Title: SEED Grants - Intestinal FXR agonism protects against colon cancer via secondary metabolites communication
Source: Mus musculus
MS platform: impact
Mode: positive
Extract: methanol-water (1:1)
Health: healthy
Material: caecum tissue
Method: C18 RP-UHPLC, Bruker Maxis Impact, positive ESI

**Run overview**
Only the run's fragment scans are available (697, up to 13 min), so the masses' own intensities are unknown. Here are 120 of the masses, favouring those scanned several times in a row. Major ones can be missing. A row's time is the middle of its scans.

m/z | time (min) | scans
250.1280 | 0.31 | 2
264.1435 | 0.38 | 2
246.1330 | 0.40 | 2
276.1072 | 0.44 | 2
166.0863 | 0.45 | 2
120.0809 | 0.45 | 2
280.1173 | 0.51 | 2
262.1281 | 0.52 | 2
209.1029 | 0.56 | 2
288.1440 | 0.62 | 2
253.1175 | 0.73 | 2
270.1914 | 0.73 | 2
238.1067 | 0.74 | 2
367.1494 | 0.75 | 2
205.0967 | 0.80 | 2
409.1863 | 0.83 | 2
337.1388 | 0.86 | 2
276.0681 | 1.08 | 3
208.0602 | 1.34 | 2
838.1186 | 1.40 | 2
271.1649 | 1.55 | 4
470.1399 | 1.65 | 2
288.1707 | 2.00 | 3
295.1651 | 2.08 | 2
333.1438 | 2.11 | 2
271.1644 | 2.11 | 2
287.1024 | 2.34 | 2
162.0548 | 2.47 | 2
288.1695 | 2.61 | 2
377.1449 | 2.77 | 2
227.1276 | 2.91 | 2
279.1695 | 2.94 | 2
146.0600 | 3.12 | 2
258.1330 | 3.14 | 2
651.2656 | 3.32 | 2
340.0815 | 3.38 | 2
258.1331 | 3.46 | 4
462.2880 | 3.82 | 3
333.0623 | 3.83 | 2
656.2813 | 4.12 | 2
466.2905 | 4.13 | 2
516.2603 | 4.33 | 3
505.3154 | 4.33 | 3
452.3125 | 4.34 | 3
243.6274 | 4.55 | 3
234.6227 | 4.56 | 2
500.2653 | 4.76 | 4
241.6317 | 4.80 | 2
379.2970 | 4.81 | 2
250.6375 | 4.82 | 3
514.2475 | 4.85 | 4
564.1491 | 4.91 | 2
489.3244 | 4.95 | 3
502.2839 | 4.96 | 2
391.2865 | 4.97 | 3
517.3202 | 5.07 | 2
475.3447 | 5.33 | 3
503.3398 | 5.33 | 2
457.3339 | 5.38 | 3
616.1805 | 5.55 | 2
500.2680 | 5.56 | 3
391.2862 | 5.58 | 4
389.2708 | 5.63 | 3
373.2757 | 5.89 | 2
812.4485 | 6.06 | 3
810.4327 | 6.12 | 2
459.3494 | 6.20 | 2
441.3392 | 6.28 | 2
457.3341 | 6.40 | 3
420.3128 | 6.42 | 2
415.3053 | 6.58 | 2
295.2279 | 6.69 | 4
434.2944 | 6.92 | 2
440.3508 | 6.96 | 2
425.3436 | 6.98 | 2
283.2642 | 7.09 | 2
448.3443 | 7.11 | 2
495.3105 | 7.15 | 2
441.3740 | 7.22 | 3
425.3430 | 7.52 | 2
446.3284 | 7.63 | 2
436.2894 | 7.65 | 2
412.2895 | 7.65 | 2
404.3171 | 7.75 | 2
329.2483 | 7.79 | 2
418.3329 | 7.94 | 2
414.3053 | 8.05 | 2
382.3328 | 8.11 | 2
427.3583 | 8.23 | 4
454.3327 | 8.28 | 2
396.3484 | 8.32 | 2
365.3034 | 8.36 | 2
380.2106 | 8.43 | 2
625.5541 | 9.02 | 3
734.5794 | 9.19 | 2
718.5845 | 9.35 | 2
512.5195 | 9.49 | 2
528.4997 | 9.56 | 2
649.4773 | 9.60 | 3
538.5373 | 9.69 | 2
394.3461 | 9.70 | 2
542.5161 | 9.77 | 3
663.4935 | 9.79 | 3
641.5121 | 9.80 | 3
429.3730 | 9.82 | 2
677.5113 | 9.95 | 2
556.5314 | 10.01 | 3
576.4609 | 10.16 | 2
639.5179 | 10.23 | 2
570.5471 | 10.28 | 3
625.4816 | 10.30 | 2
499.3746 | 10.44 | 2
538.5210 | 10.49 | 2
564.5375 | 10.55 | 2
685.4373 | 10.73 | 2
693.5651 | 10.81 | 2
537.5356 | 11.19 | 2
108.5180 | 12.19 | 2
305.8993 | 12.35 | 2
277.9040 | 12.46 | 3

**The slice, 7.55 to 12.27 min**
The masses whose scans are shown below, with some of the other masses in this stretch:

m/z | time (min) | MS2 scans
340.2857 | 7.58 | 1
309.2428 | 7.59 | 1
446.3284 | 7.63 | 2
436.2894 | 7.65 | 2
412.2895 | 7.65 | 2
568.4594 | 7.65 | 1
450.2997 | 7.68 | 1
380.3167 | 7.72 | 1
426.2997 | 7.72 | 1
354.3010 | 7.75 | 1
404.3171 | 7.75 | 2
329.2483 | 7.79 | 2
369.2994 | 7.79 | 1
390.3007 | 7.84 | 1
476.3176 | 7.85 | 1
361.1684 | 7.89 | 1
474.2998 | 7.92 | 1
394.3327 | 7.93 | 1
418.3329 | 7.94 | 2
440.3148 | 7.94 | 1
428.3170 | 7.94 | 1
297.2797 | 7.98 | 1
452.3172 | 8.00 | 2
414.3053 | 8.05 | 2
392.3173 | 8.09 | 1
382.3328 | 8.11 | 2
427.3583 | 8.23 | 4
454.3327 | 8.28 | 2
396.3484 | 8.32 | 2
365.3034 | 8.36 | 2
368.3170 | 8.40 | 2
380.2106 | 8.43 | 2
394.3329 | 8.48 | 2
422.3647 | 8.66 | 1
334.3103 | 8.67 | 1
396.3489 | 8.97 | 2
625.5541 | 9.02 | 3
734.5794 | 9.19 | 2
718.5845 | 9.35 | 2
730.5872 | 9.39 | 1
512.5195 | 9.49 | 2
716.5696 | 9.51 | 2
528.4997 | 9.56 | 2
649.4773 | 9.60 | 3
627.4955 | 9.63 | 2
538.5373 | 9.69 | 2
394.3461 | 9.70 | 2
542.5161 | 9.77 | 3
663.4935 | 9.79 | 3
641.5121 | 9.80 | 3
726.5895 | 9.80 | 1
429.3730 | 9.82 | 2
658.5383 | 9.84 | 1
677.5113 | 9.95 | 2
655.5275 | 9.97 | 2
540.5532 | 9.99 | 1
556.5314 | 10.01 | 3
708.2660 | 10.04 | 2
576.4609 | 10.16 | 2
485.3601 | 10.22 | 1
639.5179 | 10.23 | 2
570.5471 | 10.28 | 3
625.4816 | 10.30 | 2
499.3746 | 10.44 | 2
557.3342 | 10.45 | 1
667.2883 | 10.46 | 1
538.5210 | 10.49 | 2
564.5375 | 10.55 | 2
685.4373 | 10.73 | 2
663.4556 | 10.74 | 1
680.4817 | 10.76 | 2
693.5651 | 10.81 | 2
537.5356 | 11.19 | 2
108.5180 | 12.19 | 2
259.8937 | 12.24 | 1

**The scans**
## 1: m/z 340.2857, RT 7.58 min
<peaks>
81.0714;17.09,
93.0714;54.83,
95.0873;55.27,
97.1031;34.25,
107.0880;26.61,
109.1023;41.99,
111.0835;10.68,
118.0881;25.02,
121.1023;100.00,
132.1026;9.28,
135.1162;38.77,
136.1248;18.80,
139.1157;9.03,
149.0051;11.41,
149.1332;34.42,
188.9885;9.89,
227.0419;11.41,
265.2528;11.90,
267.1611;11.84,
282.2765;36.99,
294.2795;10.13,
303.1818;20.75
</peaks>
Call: C20H38NO3+; most likely C20H37NO3 as [M+H]+. No structure assigned.

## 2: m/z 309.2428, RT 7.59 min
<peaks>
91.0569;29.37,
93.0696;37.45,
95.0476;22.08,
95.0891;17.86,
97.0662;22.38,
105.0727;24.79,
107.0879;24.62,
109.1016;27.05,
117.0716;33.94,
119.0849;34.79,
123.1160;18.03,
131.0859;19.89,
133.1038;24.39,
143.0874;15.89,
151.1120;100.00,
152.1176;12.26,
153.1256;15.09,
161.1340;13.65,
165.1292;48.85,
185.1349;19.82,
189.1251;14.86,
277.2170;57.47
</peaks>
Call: C19H33O3+; most likely C19H32O3 as [M+H]+. No structure assigned.

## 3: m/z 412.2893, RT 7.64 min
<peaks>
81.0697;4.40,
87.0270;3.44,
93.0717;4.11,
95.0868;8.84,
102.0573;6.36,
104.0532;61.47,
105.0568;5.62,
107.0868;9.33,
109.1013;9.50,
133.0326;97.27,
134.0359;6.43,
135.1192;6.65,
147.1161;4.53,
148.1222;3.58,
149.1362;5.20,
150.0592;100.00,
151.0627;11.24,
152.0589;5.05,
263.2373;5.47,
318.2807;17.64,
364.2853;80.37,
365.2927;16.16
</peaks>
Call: Tentatively the lipid FA 18:2 amide of methionine (C23H41NO3S, [M+H]+).

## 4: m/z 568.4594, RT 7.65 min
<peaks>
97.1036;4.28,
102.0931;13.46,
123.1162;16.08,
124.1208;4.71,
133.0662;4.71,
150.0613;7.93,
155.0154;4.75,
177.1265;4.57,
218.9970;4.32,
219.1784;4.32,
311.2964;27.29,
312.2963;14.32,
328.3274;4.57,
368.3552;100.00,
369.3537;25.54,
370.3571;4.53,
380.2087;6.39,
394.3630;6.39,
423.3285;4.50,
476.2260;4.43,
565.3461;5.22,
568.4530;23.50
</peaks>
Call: C33H62NO6+; most likely C33H61NO6 as [M+H]+. No structure assigned. This scan alone may not settle the call.
Chance of each structure for C33H61NO6 [M+H]+: CCCCCCCCCCCCCCCCCC(=O)OCCN1C(C)(C)CC(OC(=O)CCC(=O)O)CC1(C)C (in silico): 16%; something else: 84%

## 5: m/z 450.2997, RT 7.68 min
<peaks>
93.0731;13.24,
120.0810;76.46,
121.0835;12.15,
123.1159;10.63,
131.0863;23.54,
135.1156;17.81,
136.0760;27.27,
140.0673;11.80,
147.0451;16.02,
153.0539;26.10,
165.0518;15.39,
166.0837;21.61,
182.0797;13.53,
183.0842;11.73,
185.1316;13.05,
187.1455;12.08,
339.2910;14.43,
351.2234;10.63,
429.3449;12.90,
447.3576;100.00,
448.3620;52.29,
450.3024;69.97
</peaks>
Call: Tentative composition C29H40NO3+. This scan alone may not settle the call.

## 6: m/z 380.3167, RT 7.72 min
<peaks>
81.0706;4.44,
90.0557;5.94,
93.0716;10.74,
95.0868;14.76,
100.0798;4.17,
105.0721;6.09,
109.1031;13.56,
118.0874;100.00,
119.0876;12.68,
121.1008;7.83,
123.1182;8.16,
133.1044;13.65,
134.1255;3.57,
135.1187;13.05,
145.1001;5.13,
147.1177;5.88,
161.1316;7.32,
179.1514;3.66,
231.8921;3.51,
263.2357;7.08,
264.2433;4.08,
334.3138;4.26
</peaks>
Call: Tentatively the lipid FA 18:2 amide of norvaline (C23H41NO3, [M+H]+).

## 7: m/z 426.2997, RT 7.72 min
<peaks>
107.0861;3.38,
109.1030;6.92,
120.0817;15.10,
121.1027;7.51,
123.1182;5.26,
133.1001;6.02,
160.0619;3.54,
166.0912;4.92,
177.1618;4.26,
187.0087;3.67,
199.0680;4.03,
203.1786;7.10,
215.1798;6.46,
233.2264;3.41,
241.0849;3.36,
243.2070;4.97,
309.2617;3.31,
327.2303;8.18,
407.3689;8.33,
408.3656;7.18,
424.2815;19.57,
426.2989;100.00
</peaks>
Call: Composition C27H40NO3+; not identified further. This scan alone may not settle the call.

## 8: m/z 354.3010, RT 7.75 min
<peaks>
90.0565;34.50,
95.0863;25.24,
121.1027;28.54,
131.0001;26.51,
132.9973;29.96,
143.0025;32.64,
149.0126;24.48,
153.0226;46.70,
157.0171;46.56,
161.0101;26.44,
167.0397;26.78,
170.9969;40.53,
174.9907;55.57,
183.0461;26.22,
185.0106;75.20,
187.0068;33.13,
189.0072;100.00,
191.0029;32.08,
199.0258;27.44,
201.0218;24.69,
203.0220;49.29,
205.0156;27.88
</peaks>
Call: Tentative composition C21H40NO3+. This scan alone may not settle the call. Some main peaks are unassigned, so the spectrum may be mixed.

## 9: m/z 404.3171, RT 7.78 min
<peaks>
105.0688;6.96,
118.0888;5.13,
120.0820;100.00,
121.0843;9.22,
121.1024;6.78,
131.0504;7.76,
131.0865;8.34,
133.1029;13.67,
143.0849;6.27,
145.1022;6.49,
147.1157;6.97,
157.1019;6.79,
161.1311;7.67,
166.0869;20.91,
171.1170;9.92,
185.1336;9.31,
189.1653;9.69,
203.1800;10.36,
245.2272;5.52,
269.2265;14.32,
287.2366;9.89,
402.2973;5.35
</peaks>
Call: Tentatively Phe-C16:0, CCCCCCCCCCCCCCCC(=O)NC(Cc1ccccc1)C(=O)O or a related isomer (C25H41NO3, [M+H]+).

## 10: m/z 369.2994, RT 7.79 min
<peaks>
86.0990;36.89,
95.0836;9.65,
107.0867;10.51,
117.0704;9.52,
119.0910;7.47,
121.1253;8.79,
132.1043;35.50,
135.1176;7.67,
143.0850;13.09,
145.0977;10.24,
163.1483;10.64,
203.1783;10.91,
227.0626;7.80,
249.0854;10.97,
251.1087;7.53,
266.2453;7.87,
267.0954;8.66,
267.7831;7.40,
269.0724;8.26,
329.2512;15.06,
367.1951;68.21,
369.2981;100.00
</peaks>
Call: By mass alone: 135.1176 C10H15+, 117.0704 C9H9+, 107.0867 C8H11+.

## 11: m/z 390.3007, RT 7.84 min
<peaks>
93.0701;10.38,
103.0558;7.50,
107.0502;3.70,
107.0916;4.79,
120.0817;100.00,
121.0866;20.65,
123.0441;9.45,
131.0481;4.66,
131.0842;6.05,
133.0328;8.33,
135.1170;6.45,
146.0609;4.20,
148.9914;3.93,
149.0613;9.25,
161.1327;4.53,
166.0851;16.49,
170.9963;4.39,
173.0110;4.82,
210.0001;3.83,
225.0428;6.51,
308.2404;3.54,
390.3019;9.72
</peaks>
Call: Likely Phe-C15:0, CCCCCCCCCCCCCCC(=O)NC(Cc1ccccc1)C(=O)O or a close isomer (C24H39NO3, [M+H]+). Likely class: Carboxylic acids and derivatives.

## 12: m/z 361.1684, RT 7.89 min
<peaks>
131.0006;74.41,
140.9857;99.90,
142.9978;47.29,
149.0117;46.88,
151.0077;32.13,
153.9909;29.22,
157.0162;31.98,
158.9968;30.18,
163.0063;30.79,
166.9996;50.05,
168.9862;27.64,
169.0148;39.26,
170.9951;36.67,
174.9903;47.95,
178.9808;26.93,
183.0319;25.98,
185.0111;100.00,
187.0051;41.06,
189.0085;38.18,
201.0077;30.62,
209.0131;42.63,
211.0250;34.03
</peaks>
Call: Likely metal adduct ion.

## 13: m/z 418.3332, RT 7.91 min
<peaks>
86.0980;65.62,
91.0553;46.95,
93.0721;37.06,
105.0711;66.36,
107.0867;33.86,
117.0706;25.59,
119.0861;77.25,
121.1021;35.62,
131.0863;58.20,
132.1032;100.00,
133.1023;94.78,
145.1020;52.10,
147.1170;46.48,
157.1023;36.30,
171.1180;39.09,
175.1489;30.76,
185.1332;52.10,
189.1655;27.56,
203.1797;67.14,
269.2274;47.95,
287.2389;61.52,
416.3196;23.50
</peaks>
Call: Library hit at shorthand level: FA 20:4 amide of leucine | C26H43NO3 | [M+H]+. The chain is known only by its carbons and double bonds. Class: N-acyl amide.

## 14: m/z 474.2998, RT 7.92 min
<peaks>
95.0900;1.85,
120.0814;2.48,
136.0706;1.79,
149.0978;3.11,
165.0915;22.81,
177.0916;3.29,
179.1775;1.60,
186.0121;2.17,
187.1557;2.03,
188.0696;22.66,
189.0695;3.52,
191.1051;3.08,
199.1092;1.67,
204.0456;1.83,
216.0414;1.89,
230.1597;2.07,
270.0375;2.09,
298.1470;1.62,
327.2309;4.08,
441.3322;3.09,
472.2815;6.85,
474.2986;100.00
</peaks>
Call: Tentatively the lipid FA 20:4 amide of phenylalanine (C29H41NO3, [M+Na]+). Another ion of the same compound would help confirm this.

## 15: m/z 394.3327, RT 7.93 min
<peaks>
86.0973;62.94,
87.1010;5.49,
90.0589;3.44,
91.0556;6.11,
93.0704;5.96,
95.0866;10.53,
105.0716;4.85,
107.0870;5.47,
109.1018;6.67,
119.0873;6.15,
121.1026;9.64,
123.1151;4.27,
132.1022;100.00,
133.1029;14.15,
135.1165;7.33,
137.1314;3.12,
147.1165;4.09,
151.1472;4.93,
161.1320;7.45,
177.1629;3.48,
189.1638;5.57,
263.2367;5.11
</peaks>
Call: Tentatively the lipid FA 18:2 amide of leucine (C24H43NO3, [M+H]+).

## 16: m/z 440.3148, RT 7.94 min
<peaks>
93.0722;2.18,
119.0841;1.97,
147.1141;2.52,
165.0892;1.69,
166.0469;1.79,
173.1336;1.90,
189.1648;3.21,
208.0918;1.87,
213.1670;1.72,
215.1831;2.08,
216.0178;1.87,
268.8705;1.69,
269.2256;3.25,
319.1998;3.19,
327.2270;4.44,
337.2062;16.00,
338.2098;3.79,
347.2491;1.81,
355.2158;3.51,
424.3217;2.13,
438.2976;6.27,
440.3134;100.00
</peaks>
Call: Comes out with scan 13, and together they fit one molecule, C26H43NO3, as [M+H]+ there and [M+Na]+ here. That would make the ion C26H43NNaO3+.

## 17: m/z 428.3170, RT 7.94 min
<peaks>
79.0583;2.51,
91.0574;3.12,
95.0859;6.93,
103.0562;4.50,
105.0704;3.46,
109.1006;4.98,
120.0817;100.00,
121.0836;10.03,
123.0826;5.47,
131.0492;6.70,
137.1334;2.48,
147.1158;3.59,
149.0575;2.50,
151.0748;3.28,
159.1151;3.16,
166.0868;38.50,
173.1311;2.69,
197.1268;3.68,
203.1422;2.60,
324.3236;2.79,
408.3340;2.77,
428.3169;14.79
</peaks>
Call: C27H42NO3+; most likely C27H41NO3 as [M+H]+. No structure assigned. Likely class: Carboxylic acids and derivatives.

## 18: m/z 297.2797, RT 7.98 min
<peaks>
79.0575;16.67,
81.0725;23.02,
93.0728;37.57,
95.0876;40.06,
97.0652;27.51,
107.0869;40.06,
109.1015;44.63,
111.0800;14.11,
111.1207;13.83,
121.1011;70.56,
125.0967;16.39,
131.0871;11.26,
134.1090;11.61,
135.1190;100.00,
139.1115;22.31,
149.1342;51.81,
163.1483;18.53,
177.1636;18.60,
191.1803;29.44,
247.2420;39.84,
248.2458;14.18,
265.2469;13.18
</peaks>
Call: Composition C19H37O2+; not identified further. Likely class: Fatty Acyls.

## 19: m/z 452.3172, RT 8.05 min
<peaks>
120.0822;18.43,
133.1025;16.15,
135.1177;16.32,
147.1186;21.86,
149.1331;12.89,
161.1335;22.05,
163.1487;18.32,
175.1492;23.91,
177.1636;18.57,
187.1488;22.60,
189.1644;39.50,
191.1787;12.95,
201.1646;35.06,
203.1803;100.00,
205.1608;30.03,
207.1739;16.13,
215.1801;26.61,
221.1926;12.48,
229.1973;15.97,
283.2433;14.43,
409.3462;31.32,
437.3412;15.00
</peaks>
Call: Elutes with scan 14, and together they fit one molecule, C29H41NO3, as [M+Na]+ there and [M+H]+ here. Tentatively the lipid FA 20:4 amide of phenylalanine (C29H41NO3, [M+H]+). This scan alone may not settle the call.

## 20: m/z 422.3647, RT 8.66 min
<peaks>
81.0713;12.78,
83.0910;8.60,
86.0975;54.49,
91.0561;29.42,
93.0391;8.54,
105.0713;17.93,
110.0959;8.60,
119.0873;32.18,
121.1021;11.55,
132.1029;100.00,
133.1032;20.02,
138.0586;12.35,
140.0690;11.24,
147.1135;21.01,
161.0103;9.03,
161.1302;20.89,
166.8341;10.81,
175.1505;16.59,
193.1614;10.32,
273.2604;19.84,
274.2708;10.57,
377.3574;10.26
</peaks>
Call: Composition C26H48NO3+; not identified further.

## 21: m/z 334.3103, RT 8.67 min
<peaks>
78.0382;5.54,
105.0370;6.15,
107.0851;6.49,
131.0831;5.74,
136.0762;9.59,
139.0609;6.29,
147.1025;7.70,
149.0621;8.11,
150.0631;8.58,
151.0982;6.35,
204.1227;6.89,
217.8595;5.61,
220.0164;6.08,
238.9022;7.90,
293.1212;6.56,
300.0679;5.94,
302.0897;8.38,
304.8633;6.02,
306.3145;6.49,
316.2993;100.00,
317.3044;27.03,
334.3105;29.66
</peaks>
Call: Tentative composition C22H40NO+. This scan alone may not settle the call.

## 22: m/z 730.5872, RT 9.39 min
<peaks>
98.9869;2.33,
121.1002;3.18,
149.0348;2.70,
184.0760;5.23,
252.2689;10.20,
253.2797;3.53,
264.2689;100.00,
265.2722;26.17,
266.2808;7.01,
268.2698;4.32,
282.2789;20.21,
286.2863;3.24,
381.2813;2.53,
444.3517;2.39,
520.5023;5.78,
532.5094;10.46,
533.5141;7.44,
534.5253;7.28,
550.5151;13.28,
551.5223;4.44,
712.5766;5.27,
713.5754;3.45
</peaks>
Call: Best formula C41H79NO9 as [M+H]+; not identified further.

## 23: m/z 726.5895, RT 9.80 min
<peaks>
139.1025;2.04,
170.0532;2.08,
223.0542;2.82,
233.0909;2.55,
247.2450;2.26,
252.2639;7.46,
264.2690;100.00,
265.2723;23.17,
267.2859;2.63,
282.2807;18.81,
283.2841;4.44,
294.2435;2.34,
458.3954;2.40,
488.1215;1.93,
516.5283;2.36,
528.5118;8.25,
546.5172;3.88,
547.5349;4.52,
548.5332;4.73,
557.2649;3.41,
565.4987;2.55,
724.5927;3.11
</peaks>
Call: HexCer 18:1;O2/18:1, C42H79NO8, [M+H]+; hexosylceramide by its class-specific fragments. Double-bond positions are not determined.

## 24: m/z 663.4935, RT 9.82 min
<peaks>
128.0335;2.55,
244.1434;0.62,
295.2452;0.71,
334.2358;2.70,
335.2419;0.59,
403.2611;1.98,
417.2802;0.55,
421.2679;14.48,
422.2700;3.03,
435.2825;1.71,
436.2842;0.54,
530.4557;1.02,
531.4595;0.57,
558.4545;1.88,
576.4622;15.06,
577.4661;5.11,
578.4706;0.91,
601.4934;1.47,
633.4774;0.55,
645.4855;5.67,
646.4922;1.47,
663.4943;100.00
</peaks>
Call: Tentatively Topostin D (D640), CCCCCCCCCCCCCC(CC(=O)NCC(=O)NC(CO)C(=O)O)OC(=O)CCCCCCCCCCCC(C)C or a related isomer (C36H68N2O7, [M+Na]+). Likely class: Carboxylic acids and derivatives.

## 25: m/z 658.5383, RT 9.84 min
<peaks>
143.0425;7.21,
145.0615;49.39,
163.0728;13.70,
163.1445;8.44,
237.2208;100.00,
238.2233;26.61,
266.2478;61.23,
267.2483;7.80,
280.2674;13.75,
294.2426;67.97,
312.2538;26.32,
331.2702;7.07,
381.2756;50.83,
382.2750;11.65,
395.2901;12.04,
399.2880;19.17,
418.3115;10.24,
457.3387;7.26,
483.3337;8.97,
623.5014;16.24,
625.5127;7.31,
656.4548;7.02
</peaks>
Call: Elutes with scan 24, and together they fit one molecule, C36H68N2O7, as [M+Na]+ there and [M+NH4]+ here. That would make the ion C36H72N3O7+.

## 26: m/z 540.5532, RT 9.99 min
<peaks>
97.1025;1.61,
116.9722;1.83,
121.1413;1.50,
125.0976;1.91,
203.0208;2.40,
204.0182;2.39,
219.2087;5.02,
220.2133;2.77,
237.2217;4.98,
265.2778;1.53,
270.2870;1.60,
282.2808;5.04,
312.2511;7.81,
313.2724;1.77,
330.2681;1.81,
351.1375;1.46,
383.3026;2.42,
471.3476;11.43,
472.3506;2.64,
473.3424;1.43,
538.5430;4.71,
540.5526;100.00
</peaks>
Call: By mass alone: 125.0976 C8H13O+, 97.1025 C7H13+.

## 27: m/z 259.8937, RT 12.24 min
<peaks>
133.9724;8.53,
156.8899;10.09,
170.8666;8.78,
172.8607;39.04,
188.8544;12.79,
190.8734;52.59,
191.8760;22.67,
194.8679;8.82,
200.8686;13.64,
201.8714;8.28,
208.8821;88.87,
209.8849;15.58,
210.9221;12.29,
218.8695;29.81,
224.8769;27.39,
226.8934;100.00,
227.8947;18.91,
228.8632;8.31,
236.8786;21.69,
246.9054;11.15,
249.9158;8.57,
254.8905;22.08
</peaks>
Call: Likely inorganic or metal-containing ion.

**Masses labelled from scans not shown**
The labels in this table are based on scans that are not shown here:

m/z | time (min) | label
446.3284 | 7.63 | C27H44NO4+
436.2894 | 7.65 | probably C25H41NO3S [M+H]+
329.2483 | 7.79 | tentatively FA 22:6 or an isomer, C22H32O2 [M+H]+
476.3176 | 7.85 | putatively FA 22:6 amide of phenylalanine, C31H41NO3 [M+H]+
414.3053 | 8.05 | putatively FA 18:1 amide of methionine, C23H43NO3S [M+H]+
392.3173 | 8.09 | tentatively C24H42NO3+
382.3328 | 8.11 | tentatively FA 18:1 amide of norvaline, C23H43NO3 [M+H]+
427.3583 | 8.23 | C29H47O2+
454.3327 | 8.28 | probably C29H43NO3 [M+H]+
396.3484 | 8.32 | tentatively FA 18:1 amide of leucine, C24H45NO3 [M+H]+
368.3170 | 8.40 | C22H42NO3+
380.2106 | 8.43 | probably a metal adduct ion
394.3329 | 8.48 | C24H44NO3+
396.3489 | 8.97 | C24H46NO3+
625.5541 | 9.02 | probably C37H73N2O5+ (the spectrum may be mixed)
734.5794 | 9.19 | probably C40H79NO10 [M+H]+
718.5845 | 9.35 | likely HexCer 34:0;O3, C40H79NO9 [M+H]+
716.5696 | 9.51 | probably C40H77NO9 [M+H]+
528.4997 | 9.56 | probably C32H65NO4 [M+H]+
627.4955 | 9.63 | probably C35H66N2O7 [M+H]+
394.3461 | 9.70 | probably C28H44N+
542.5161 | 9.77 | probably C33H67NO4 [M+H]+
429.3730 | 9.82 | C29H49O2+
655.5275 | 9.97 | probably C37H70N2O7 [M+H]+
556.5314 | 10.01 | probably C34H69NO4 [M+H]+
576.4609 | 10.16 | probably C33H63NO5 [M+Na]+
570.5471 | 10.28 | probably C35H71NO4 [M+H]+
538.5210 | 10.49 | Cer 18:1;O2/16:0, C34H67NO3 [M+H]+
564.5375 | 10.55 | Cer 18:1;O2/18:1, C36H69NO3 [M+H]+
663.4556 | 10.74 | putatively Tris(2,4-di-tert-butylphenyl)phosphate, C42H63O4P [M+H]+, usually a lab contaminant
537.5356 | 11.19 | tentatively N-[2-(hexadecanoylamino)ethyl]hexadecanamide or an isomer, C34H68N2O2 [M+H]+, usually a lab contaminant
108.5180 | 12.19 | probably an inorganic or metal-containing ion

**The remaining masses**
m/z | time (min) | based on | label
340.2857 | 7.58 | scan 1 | probably C20H37NO3 [M+H]+
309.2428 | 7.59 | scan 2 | probably C19H32O3 [M+H]+
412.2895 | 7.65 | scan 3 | tentatively FA 18:2 amide of methionine, C23H41NO3S [M+H]+
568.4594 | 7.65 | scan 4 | probably C33H61NO6 [M+H]+
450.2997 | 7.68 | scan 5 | tentatively C29H40NO3+
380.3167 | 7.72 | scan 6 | tentatively FA 18:2 amide of norvaline, C23H41NO3 [M+H]+
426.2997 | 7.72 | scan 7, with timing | probably C27H40NO3+, though it may just be [M+Na]+ of the molecule that gives 404.3171 (tentatively Phe-C16:0 or an isomer)
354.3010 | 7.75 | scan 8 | tentatively C21H40NO3+ (the spectrum may be mixed)
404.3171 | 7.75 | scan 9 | tentatively Phe-C16:0 or an isomer, C25H41NO3 [M+H]+
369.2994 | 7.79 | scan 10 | unknown
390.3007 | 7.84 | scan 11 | likely Phe-C15:0 or an isomer, C24H39NO3 [M+H]+
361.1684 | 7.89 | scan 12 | probably a metal adduct ion
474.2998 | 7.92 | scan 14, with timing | probably [M+Na]+ of the molecule that gives 452.3172 (tentatively FA 20:4 amide of phenylalanine)
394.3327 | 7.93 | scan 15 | tentatively FA 18:2 amide of leucine, C24H43NO3 [M+H]+
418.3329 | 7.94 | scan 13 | putatively FA 20:4 amide of leucine, C26H43NO3 [M+H]+
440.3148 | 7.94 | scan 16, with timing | probably [M+Na]+ of the molecule that gives 418.3329 (putatively FA 20:4 amide of leucine)
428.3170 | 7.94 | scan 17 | probably C27H41NO3 [M+H]+
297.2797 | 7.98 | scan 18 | C19H37O2+
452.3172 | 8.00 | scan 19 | tentatively FA 20:4 amide of phenylalanine, C29H41NO3 [M+H]+
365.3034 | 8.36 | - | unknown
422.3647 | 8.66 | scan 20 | C26H48NO3+
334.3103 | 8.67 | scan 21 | tentatively C22H40NO+
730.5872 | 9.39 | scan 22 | probably C41H79NO9 [M+H]+
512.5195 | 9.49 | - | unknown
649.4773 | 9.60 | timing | probably [M+Na]+ of the molecule that gives 627.4955 (C35H66N2O7)
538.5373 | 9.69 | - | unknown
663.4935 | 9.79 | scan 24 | tentatively Topostin D (D640) or an isomer, C36H68N2O7 [M+Na]+
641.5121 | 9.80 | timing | probably [M+H]+ of the molecule that gives 663.4935 (tentatively Topostin D (D640) or an isomer)
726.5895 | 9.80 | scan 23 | HexCer 18:1;O2/18:1, C42H79NO8 [M+H]+
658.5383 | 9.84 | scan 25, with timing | probably [M+NH4]+ of the molecule that gives 663.4935 (tentatively Topostin D (D640) or an isomer)
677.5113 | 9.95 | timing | probably [M+Na]+ of the molecule that gives 655.5275 (C37H70N2O7)
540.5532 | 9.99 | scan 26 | unknown
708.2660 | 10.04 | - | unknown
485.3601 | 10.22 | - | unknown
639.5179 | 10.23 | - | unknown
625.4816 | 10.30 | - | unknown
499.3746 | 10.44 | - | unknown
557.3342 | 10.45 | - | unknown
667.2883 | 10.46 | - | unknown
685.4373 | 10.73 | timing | probably [M+Na]+ of the molecule that gives 663.4556 (putatively Tris(2,4-di-tert-butylphenyl)phosphate), usually a lab contaminant
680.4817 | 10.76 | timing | probably [M+NH4]+ of the molecule that gives 663.4556 (putatively Tris(2,4-di-tert-butylphenyl)phosphate), usually a lab contaminant
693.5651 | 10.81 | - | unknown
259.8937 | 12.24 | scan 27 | probably an inorganic or metal-containing ion

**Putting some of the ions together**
- At 7.94 min, 2 masses probably come from one molecule, putatively FA 20:4 amide of leucine (C26H43NO3): 418.3329 [M+H]+ and 440.3148 [M+Na]+.
- At 8.00 min, 2 masses probably come from one molecule, tentatively FA 20:4 amide of phenylalanine (C29H41NO3): 452.3172 [M+H]+ and 474.2998 [M+Na]+.
- At 9.63 min, 2 masses probably come from one molecule, C35H66N2O7: 627.4955 [M+H]+ and 649.4773 [M+Na]+.
- At 9.79 min, 3 masses probably come from one molecule, tentatively Topostin D (D640) or an isomer (C36H68N2O7): 663.4935 [M+Na]+, 641.5121 [M+H]+ and 658.5383 [M+NH4]+.
- At 9.97 min, 2 masses probably come from one molecule, C37H70N2O7: 655.5275 [M+H]+ and 677.5113 [M+Na]+.
- At 10.74 min, 3 masses probably come from one molecule, putatively Tris(2,4-di-tert-butylphenyl)phosphate (C42H63O4P), usually a lab contaminant: 663.4556 [M+H]+, 685.4373 [M+Na]+ and 680.4817 [M+NH4]+.